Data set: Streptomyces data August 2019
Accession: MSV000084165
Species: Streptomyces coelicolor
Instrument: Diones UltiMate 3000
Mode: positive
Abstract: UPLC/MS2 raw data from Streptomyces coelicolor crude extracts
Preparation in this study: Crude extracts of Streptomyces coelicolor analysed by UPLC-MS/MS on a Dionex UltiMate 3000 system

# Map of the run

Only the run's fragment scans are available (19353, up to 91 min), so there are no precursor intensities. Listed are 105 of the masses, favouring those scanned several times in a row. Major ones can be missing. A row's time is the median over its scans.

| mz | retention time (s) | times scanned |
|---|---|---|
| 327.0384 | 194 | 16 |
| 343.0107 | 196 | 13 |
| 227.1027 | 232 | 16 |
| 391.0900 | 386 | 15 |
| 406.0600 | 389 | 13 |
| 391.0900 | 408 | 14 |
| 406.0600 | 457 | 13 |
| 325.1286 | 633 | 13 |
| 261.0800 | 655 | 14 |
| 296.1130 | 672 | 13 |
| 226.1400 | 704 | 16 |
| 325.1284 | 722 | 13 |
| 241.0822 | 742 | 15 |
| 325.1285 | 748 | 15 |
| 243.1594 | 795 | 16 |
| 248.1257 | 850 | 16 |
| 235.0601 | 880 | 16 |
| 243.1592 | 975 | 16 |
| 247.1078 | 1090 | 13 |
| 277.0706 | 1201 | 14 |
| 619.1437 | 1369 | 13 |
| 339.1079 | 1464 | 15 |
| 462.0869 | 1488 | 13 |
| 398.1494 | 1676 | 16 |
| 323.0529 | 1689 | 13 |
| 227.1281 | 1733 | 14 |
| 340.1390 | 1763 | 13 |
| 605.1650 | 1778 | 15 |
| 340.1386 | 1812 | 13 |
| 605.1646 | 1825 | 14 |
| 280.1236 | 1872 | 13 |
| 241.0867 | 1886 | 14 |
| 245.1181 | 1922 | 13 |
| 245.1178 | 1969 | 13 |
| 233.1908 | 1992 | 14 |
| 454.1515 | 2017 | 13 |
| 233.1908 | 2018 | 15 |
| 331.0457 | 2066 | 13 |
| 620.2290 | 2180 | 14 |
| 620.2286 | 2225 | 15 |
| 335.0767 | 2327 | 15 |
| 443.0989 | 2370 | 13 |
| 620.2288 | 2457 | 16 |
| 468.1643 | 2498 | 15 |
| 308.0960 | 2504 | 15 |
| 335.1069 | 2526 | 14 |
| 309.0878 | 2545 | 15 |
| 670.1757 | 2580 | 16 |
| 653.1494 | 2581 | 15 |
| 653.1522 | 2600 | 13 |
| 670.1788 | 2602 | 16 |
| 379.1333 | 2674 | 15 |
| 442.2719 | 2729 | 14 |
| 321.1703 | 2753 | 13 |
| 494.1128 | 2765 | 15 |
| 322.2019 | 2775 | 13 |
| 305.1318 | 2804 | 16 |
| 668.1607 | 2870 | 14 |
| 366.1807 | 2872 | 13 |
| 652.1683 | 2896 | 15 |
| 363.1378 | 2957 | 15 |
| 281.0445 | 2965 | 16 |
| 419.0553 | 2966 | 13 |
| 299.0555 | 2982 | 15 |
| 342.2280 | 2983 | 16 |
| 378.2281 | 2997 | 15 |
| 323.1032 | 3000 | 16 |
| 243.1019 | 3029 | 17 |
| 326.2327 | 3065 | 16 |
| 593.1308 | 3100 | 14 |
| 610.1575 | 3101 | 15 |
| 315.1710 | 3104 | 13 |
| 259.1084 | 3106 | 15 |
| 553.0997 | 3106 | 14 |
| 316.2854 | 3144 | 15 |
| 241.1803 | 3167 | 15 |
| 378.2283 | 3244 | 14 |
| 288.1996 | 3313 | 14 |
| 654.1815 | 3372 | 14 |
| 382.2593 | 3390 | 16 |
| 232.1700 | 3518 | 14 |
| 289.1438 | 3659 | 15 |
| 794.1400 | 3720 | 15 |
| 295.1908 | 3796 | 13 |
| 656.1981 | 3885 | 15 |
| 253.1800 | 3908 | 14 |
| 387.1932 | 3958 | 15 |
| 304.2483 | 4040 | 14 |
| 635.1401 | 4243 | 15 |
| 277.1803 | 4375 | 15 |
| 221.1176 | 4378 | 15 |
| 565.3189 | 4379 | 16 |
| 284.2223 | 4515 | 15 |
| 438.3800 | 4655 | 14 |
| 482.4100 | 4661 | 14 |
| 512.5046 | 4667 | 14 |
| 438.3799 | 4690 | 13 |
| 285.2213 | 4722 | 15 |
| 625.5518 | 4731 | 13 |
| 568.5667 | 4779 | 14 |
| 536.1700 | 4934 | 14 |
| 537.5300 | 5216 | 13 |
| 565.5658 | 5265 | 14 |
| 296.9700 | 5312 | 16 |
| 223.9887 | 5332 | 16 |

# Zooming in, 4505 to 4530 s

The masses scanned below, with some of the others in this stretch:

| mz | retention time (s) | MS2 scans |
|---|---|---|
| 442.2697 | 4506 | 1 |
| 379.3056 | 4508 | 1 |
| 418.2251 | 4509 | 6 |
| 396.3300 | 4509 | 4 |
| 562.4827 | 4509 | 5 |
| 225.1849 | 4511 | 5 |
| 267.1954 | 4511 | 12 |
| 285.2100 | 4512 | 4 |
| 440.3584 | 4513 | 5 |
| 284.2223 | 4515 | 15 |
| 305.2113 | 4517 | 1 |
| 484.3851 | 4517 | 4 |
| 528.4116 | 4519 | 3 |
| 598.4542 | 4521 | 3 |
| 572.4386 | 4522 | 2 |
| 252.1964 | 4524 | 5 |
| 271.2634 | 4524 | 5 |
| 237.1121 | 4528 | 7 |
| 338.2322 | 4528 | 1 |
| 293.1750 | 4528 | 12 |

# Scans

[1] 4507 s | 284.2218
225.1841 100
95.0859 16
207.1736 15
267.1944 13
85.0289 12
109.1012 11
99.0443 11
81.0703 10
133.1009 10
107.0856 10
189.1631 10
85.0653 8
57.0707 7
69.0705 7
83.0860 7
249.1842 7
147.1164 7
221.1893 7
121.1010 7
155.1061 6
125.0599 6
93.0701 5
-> Composition C16H30NO3+; not identified further. Confidence 0.99.
Peaks: 57.0707 C4H9+; 69.0705 C5H9+; 81.0703 C6H9+; 83.0860 C6H11+; 85.0289 C4H5O2+ (C12H25NO lost); 85.0653 C5H9O+ (C11H21NO2 lost); 93.0701 C7H9+ (C9H21NO3 lost); 95.0859 C7H11+ (C9H19NO3 lost); 99.0443 C5H7O2+ (C11H23NO lost); 107.0856 C8H11+ (C8H19NO3 lost); 109.1012 C8H13+ (C8H17NO3 lost); 121.1010 C9H13+ (C7H17NO3 lost); 125.0599 C7H9O2+ (C9H21NO lost); 133.1009 C10H13+; 147.1164 C11H15+; 155.1061 C9H15O2+ (C7H15NO lost); 189.1631 C14H21+; 207.1736 C14H23O+ (C2H7NO2 lost); 221.1893 C15H25O+ (CH5NO2 lost); 225.1841 C14H25O2+ (C2H5NO lost); 249.1842 C16H25O2+ (H2O + NH3 lost); 267.1944 C16H27O3+ (NH3 lost)

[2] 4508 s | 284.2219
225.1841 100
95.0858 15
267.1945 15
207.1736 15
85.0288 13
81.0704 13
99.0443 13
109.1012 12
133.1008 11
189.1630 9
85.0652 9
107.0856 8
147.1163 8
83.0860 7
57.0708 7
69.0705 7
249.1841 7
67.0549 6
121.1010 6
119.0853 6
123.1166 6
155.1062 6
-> Composition C16H30NO3+; not identified further. Confidence 0.99.
Peaks: 57.0708 C4H9+; 67.0549 C5H7+; 69.0705 C5H9+; 81.0704 C6H9+; 83.0860 C6H11+; 85.0288 C4H5O2+ (C12H25NO lost); 85.0652 C5H9O+ (C11H21NO2 lost); 95.0858 C7H11+ (C9H19NO3 lost); 99.0443 C5H7O2+ (C11H23NO lost); 107.0856 C8H11+ (C8H19NO3 lost); 109.1012 C8H13+ (C8H17NO3 lost); 119.0853 C9H11+; 121.1010 C9H13+ (C7H17NO3 lost); 123.1166 C9H15+ (C7H15NO3 lost); 133.1008 C10H13+; 147.1163 C11H15+; 155.1062 C9H15O2+ (C7H15NO lost); 189.1630 C14H21+; 207.1736 C14H23O+ (C2H7NO2 lost); 225.1841 C14H25O2+ (C2H5NO lost); 249.1841 C16H25O2+ (H2O + NH3 lost); 267.1945 C16H27O3+ (NH3 lost)

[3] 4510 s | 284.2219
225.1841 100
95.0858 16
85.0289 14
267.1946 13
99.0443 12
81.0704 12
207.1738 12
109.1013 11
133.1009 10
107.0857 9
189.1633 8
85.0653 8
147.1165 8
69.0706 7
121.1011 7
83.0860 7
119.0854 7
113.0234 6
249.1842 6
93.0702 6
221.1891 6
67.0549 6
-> Composition C16H30NO3+; not identified further. Confidence 0.99.
Peaks: 67.0549 C5H7+; 69.0706 C5H9+; 81.0704 C6H9+; 83.0860 C6H11+; 85.0289 C4H5O2+ (C12H25NO lost); 85.0653 C5H9O+ (C11H21NO2 lost); 93.0702 C7H9+ (C9H21NO3 lost); 95.0858 C7H11+ (C9H19NO3 lost); 99.0443 C5H7O2+ (C11H23NO lost); 107.0857 C8H11+ (C8H19NO3 lost); 109.1013 C8H13+ (C8H17NO3 lost); 113.0234 C5H5O3+ (C11H25N lost); 119.0854 C9H11+; 121.1011 C9H13+ (C7H17NO3 lost); 133.1009 C10H13+; 147.1165 C11H15+; 189.1633 C14H21+; 207.1738 C14H23O+ (C2H7NO2 lost); 221.1891 C15H25O+ (CH5NO2 lost); 225.1841 C14H25O2+ (C2H5NO lost); 249.1842 C16H25O2+ (H2O + NH3 lost); 267.1946 C16H27O3+ (NH3 lost)

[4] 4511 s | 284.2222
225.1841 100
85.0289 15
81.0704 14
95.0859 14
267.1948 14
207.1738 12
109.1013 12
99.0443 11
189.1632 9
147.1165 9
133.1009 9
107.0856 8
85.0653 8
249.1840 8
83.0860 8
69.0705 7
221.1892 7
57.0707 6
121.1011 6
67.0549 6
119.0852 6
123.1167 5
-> Composition C16H30NO3+; not identified further. Confidence 0.99.
Peaks: 57.0707 C4H9+; 67.0549 C5H7+; 69.0705 C5H9+; 81.0704 C6H9+; 83.0860 C6H11+; 85.0289 C4H5O2+ (C12H25NO lost); 85.0653 C5H9O+ (C11H21NO2 lost); 95.0859 C7H11+ (C9H19NO3 lost); 99.0443 C5H7O2+ (C11H23NO lost); 107.0856 C8H11+ (C8H19NO3 lost); 109.1013 C8H13+ (C8H17NO3 lost); 119.0852 C9H11+; 121.1011 C9H13+ (C7H17NO3 lost); 123.1167 C9H15+ (C7H15NO3 lost); 133.1009 C10H13+; 147.1165 C11H15+; 189.1632 C14H21+; 207.1738 C14H23O+ (C2H7NO2 lost); 221.1892 C15H25O+ (CH5NO2 lost); 225.1841 C14H25O2+ (C2H5NO lost); 249.1840 C16H25O2+ (H2O + NH3 lost); 267.1948 C16H27O3+ (NH3 lost)

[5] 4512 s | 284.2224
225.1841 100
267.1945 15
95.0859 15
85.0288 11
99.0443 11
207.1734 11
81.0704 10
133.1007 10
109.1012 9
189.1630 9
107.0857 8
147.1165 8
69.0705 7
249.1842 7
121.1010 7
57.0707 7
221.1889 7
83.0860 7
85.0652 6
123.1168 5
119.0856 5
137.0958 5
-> Composition C16H30NO3+; not identified further. Confidence 0.99.
Peaks: 57.0707 C4H9+; 69.0705 C5H9+; 81.0704 C6H9+; 83.0860 C6H11+; 85.0288 C4H5O2+ (C12H25NO lost); 85.0652 C5H9O+ (C11H21NO2 lost); 95.0859 C7H11+ (C9H19NO3 lost); 99.0443 C5H7O2+ (C11H23NO lost); 107.0857 C8H11+ (C8H19NO3 lost); 109.1012 C8H13+ (C8H17NO3 lost); 119.0856 C9H11+; 121.1010 C9H13+ (C7H17NO3 lost); 123.1168 C9H15+ (C7H15NO3 lost); 133.1007 C10H13+; 137.0958 C9H13O+ (C7H17NO2 lost); 147.1165 C11H15+; 189.1630 C14H21+; 207.1734 C14H23O+ (C2H7NO2 lost); 221.1889 C15H25O+ (CH5NO2 lost); 225.1841 C14H25O2+ (C2H5NO lost); 249.1842 C16H25O2+ (H2O + NH3 lost); 267.1945 C16H27O3+ (NH3 lost)

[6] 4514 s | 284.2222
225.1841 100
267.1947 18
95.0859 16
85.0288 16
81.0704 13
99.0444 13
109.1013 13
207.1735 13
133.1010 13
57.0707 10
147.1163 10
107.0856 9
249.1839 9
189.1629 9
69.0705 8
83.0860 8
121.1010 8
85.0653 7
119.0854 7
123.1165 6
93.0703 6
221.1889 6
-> Composition C16H30NO3+; not identified further. Confidence 0.99.
Peaks: 57.0707 C4H9+; 69.0705 C5H9+; 81.0704 C6H9+; 83.0860 C6H11+; 85.0288 C4H5O2+ (C12H25NO lost); 85.0653 C5H9O+ (C11H21NO2 lost); 93.0703 C7H9+ (C9H21NO3 lost); 95.0859 C7H11+ (C9H19NO3 lost); 99.0444 C5H7O2+ (C11H23NO lost); 107.0856 C8H11+ (C8H19NO3 lost); 109.1013 C8H13+ (C8H17NO3 lost); 119.0854 C9H11+; 121.1010 C9H13+ (C7H17NO3 lost); 123.1165 C9H15+ (C7H15NO3 lost); 133.1010 C10H13+; 147.1163 C11H15+; 189.1629 C14H21+; 207.1735 C14H23O+ (C2H7NO2 lost); 221.1889 C15H25O+ (CH5NO2 lost); 225.1841 C14H25O2+ (C2H5NO lost); 249.1839 C16H25O2+ (H2O + NH3 lost); 267.1947 C16H27O3+ (NH3 lost)

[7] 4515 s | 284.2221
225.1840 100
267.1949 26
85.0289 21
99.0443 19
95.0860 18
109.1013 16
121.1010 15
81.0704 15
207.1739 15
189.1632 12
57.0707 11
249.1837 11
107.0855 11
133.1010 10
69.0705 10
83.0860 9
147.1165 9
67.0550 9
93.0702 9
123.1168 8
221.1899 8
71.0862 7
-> Composition C16H30NO3+; not identified further. Confidence 0.99.
Peaks: 57.0707 C4H9+; 67.0550 C5H7+; 69.0705 C5H9+; 71.0862 C5H11+; 81.0704 C6H9+; 83.0860 C6H11+; 85.0289 C4H5O2+ (C12H25NO lost); 93.0702 C7H9+ (C9H21NO3 lost); 95.0860 C7H11+ (C9H19NO3 lost); 99.0443 C5H7O2+ (C11H23NO lost); 107.0855 C8H11+ (C8H19NO3 lost); 109.1013 C8H13+ (C8H17NO3 lost); 121.1010 C9H13+ (C7H17NO3 lost); 123.1168 C9H15+ (C7H15NO3 lost); 133.1010 C10H13+; 147.1165 C11H15+; 189.1632 C14H21+; 207.1739 C14H23O+ (C2H7NO2 lost); 221.1899 C15H25O+ (CH5NO2 lost); 225.1840 C14H25O2+ (C2H5NO lost); 249.1837 C16H25O2+ (H2O + NH3 lost); 267.1949 C16H27O3+ (NH3 lost)

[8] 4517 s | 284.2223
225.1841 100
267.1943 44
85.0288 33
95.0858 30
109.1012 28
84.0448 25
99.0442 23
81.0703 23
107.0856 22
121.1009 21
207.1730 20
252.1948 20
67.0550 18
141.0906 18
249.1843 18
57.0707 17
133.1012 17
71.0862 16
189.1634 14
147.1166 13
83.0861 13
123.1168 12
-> Composition C16H30NO3+; not identified further. Confidence 0.99.
Peaks: 57.0707 C4H9+; 67.0550 C5H7+; 71.0862 C5H11+; 81.0703 C6H9+; 83.0861 C6H11+; 84.0448 C4H6NO+; 85.0288 C4H5O2+ (C12H25NO lost); 95.0858 C7H11+ (C9H19NO3 lost); 99.0442 C5H7O2+ (C11H23NO lost); 107.0856 C8H11+ (C8H19NO3 lost); 109.1012 C8H13+ (C8H17NO3 lost); 121.1009 C9H13+ (C7H17NO3 lost); 123.1168 C9H15+ (C7H15NO3 lost); 133.1012 C10H13+; 141.0906 C8H13O2+ (C8H17NO lost); 147.1166 C11H15+; 189.1634 C14H21+; 207.1730 C14H23O+ (C2H7NO2 lost); 225.1841 C14H25O2+ (C2H5NO lost); 249.1843 C16H25O2+ (H2O + NH3 lost); 252.1948 C15H26NO2+ (CH4O lost); 267.1943 C16H27O3+ (NH3 lost)

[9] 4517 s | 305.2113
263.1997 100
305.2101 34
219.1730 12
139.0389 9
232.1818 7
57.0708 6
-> Composition C19H29O3+; not identified further. Confidence 1.00.
Peaks: 139.0389 C7H7O3+ (C12H22 lost); 219.1730 C15H23O+ (C4H6O2 lost); 263.1997 C17H27O2+ (C2H2O lost); 305.2101 precursor
Chance of each structure for C19H30O4 [M+H-H2O]+: CCOC(=O)CC(O)c1cc(C(C)(C)C)c(O)c(C(C)(C)C)c1 (in silico) (13%); none of these (87%)

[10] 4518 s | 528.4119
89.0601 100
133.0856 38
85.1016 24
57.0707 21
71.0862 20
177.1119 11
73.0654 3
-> Likely CCCCCCCCCCOCCOCCOCCOCCOCCOCCOCCOCCO or a close isomer (C26H54O9, [M+NH4]+). Confidence 0.71.
Peaks: 57.0707 C4H9+; 71.0862 C5H11+; 85.1016 C6H13+; 89.0601 C4H9O2+; 133.0856 C6H13O3+; 177.1119 C8H17O4+

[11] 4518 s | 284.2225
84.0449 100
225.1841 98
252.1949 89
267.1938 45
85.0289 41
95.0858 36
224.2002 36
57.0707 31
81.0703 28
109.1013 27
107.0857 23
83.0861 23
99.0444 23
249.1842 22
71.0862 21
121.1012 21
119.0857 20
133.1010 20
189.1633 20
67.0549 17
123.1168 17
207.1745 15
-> Composition C16H30NO3+; not identified further. Confidence 0.99.
Peaks: 57.0707 C4H9+; 67.0549 C5H7+; 71.0862 C5H11+; 81.0703 C6H9+; 83.0861 C6H11+; 84.0449 C4H6NO+; 85.0289 C4H5O2+ (C12H25NO lost); 95.0858 C7H11+ (C9H19NO3 lost); 99.0444 C5H7O2+ (C11H23NO lost); 107.0857 C8H11+ (C8H19NO3 lost); 109.1013 C8H13+ (C8H17NO3 lost); 119.0857 C9H11+; 121.1012 C9H13+ (C7H17NO3 lost); 123.1168 C9H15+ (C7H15NO3 lost); 133.1010 C10H13+; 189.1633 C14H21+; 207.1745 C14H23O+ (C2H7NO2 lost); 224.2002 C14H26NO+ (C2H4O2 lost); 225.1841 C14H25O2+ (C2H5NO lost); 249.1842 C16H25O2+ (H2O + NH3 lost); 252.1949 C15H26NO2+ (CH4O lost); 267.1938 C16H27O3+ (NH3 lost)

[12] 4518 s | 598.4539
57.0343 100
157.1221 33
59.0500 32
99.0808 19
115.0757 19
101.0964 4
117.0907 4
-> Likely formula C30H60O10 ([M+NH4]+, ion C30H64NO10+). Confidence 0.95. Class: Organooxygen compounds.
Peaks: 57.0343 C3H5O+; 59.0500 C3H7O+; 99.0808 C6H11O+; 101.0964 C6H13O+; 115.0757 C6H11O2+; 157.1221 C9H17O2+
Chance of each structure for C30H60O10 [M+NH4]+: C=CCOCC(C)OCC(C)OCC(C)OCC(C)OCC(C)OCC(C)OCC(C)OCC(C)OCC(C)O (in silico) (18%); C=CCOC(C)COC(C)COC(C)COC(C)COC(C)COC(C)COC(C)COC(C)COC(C)CO (in silico) (5%); none of these (77%)

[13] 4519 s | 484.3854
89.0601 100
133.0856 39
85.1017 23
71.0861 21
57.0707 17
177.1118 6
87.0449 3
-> Tentatively CCCCCCCCCCOCCOCCOCCOCCOCCOCCOCCO or a related isomer (C24H50O8, [M+NH4]+). Confidence 0.66.
Peaks: 57.0707 C4H9+; 71.0861 C5H11+; 85.1017 C6H13+; 89.0601 C4H9O2+; 133.0856 C6H13O3+; 177.1118 C8H17O4+

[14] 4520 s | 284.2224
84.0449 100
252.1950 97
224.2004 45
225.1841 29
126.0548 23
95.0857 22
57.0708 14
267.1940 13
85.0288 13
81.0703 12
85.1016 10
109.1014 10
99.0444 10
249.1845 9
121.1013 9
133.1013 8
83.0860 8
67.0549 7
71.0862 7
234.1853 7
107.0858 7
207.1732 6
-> Composition C16H30NO3+; not identified further. Confidence 0.98.
Peaks: 57.0708 C4H9+; 67.0549 C5H7+; 71.0862 C5H11+; 81.0703 C6H9+; 83.0860 C6H11+; 84.0449 C4H6NO+; 85.0288 C4H5O2+ (C12H25NO lost); 85.1016 C6H13+ (C10H17NO3 lost); 95.0857 C7H11+ (C9H19NO3 lost); 99.0444 C5H7O2+ (C11H23NO lost); 107.0858 C8H11+ (C8H19NO3 lost); 109.1014 C8H13+ (C8H17NO3 lost); 121.1013 C9H13+ (C7H17NO3 lost); 126.0548 C6H8NO2+ (C10H22O lost); 133.1013 C10H13+; 207.1732 C14H23O+ (C2H7NO2 lost); 224.2004 C14H26NO+ (C2H4O2 lost); 225.1841 C14H25O2+ (C2H5NO lost); 234.1853 C15H24NO+; 249.1845 C16H25O2+ (H2O + NH3 lost); 252.1950 C15H26NO2+ (CH4O lost); 267.1940 C16H27O3+ (NH3 lost)

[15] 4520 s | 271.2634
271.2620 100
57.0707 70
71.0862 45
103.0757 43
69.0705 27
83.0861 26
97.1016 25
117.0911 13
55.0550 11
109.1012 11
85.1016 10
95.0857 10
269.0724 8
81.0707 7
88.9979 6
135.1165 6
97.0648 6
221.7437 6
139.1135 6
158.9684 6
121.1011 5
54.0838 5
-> Likely formula C17H34O2 ([M+H]+, ion C17H35O2+). Confidence 0.95. Class: Fatty Acyls.
Peaks: 55.0550 C4H7+; 57.0707 C4H9+; 69.0705 C5H9+; 71.0862 C5H11+; 81.0707 C6H9+; 83.0861 C6H11+ (C11H24O2 lost); 85.1016 C6H13+ (C11H22O2 lost); 95.0857 C7H11+; 97.0648 C6H9O+; 97.1016 C7H13+ (C10H22O2 lost); 103.0757 C5H11O2+ (C12H24 lost); 109.1012 C8H13+; 117.0911 C6H13O2+ (C11H22 lost); 121.1011 C9H13+; 135.1165 C10H15+; 271.2620 precursor
Chance of each structure for C17H34O2 [M+H]+: Methyl hexadecanoate, CCCCCCCCCCCCCCCC(=O)OC (37%); none of these (63%)

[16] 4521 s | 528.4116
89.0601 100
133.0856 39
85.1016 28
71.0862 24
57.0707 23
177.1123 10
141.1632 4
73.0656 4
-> Likely CCCCCCCCCCOCCOCCOCCOCCOCCOCCOCCOCCO or a close isomer (C26H54O9, [M+NH4]+). Confidence 0.71. Class: Organooxygen compounds.
Peaks: 57.0707 C4H9+; 71.0862 C5H11+; 85.1016 C6H13+; 89.0601 C4H9O2+; 133.0856 C6H13O3+; 141.1632 C10H21+; 177.1123 C8H17O4+

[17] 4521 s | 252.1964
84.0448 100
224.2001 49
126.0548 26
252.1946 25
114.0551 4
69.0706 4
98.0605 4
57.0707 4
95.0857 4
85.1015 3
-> Composition C15H26NO2+; not identified further. Confidence 1.00.
Peaks: 84.0448 C4H6NO+ (C11H20O lost); 114.0551 C5H8NO2+ (C10H18 lost); 126.0548 C6H8NO2+ (C9H18 lost); 224.2001 C14H26NO+ (CO lost); 252.1946 precursor

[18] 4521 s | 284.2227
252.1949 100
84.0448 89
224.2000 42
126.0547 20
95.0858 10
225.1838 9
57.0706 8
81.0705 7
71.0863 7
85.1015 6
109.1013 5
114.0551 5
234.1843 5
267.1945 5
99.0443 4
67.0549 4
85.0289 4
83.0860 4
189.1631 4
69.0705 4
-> Composition C16H30NO3+; not identified further. Confidence 0.98.
Peaks: 57.0706 C4H9+; 71.0863 C5H11+; 81.0705 C6H9+; 84.0448 C4H6NO+; 85.1015 C6H13+ (C10H17NO3 lost); 95.0858 C7H11+ (C9H19NO3 lost); 99.0443 C5H7O2+ (C11H23NO lost); 109.1013 C8H13+ (C8H17NO3 lost); 114.0551 C5H8NO2+ (C11H22O lost); 126.0547 C6H8NO2+ (C10H22O lost); 224.2000 C14H26NO+ (C2H4O2 lost); 225.1838 C14H25O2+ (C2H5NO lost); 234.1843 C15H24NO+; 252.1949 C15H26NO2+ (CH4O lost); 267.1945 C16H27O3+ (NH3 lost)

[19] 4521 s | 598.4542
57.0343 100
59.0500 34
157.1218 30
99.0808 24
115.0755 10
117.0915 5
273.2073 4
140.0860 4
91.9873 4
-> Likely formula C30H60O10 ([M+NH4]+, ion C30H64NO10+). Confidence 0.95.
Peaks: 57.0343 C3H5O+; 59.0500 C3H7O+; 99.0808 C6H11O+; 115.0755 C6H11O2+; 117.0915 C6H13O2+; 157.1218 C9H17O2+
Chance of each structure for C30H60O10 [M+NH4]+: C=CCOCC(C)OCC(C)OCC(C)OCC(C)OCC(C)OCC(C)OCC(C)OCC(C)OCC(C)O (in silico) (18%); C=CCOC(C)COC(C)COC(C)COC(C)COC(C)COC(C)COC(C)COC(C)COC(C)CO (in silico) (5%); none of these (77%)

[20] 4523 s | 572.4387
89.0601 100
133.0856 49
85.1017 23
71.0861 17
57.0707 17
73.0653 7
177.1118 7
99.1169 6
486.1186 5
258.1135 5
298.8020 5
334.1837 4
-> Tentatively CCCCCCCCCCOCCOCCOCCOCCOCCOCCOCCOCCOCCO or a related isomer (C28H58O10, [M+NH4]+). Confidence 0.52. Class: Organooxygen compounds.
Peaks: 57.0707 C4H9+; 71.0861 C5H11+; 73.0653 C4H9O+; 85.1017 C6H13+; 89.0601 C4H9O2+; 99.1169 C7H15+; 133.0856 C6H13O3+; 177.1118 C8H17O4+

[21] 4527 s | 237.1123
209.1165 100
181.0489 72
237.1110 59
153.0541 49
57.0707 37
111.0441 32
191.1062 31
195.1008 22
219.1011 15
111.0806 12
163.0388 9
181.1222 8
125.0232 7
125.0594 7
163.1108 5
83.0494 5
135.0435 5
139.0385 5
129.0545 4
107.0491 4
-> Composition C13H17O4+; not identified further. Confidence 0.99.
Peaks: 57.0707 C4H9+ (C9H8O4 lost); 83.0494 C5H7O+ (C8H10O3 lost); 107.0491 C7H7O+ (C6H10O3 lost); 111.0441 C6H7O2+ (C7H10O2 lost); 111.0806 C7H11O+ (C6H6O3 lost); 125.0232 C6H5O3+ (C7H12O lost); 125.0594 C7H9O2+ (C6H8O2 lost); 129.0545 C6H9O3+ (C7H8O lost); 135.0435 C8H7O2+ (C5H10O2 lost); 139.0385 C7H7O3+ (C6H10O lost); 153.0541 C8H9O3+ (C5H8O lost); 163.0388 C9H7O3+ (C4H10O lost); 163.1108 C11H15O+ (C2H2O3 lost); 181.0489 C9H9O4+ (C4H8 lost); 181.1222 C11H17O2+ (C2O2 lost); 191.1062 C12H15O2+ (CH2O2 lost); 195.1008 C11H15O3+ (C2H2O lost); 209.1165 C12H17O3+ (CO lost); 219.1011 C13H15O3+ (H2O lost); 237.1110 precursor

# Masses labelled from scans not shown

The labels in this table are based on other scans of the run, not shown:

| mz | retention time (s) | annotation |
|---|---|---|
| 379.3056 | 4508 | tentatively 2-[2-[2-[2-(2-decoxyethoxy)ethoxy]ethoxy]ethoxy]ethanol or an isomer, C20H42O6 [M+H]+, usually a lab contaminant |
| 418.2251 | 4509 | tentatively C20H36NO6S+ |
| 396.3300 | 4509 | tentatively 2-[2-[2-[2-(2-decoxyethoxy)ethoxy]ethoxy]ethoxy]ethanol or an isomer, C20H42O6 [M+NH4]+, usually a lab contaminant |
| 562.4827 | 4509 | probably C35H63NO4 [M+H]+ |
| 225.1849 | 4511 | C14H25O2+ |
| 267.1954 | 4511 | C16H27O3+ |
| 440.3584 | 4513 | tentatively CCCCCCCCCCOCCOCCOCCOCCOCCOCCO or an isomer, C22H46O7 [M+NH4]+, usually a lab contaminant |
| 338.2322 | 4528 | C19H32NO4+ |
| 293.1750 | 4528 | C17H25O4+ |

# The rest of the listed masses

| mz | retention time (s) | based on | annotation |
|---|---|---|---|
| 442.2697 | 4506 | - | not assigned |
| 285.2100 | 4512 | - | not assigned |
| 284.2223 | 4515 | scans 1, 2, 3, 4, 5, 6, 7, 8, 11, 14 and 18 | C16H30NO3+ |
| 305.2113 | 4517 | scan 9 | C19H29O3+ |
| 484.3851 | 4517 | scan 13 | tentatively CCCCCCCCCCOCCOCCOCCOCCOCCOCCOCCO or an isomer, C24H50O8 [M+NH4]+, usually a lab contaminant |
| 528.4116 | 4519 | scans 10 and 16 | likely CCCCCCCCCCOCCOCCOCCOCCOCCOCCOCCOCCO or an isomer, C26H54O9 [M+NH4]+, usually a lab contaminant |
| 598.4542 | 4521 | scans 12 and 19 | probably C30H60O10 [M+NH4]+ |
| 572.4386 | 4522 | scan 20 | tentatively CCCCCCCCCCOCCOCCOCCOCCOCCOCCOCCOCCOCCO or an isomer, C28H58O10 [M+NH4]+, usually a lab contaminant |
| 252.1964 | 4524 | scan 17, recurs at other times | C15H26NO2+ (perhaps background, or a peak's tail) |
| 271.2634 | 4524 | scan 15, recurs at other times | probably C17H34O2 [M+H]+ (perhaps background, or a peak's tail) |
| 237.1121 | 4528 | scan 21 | C13H17O4+ |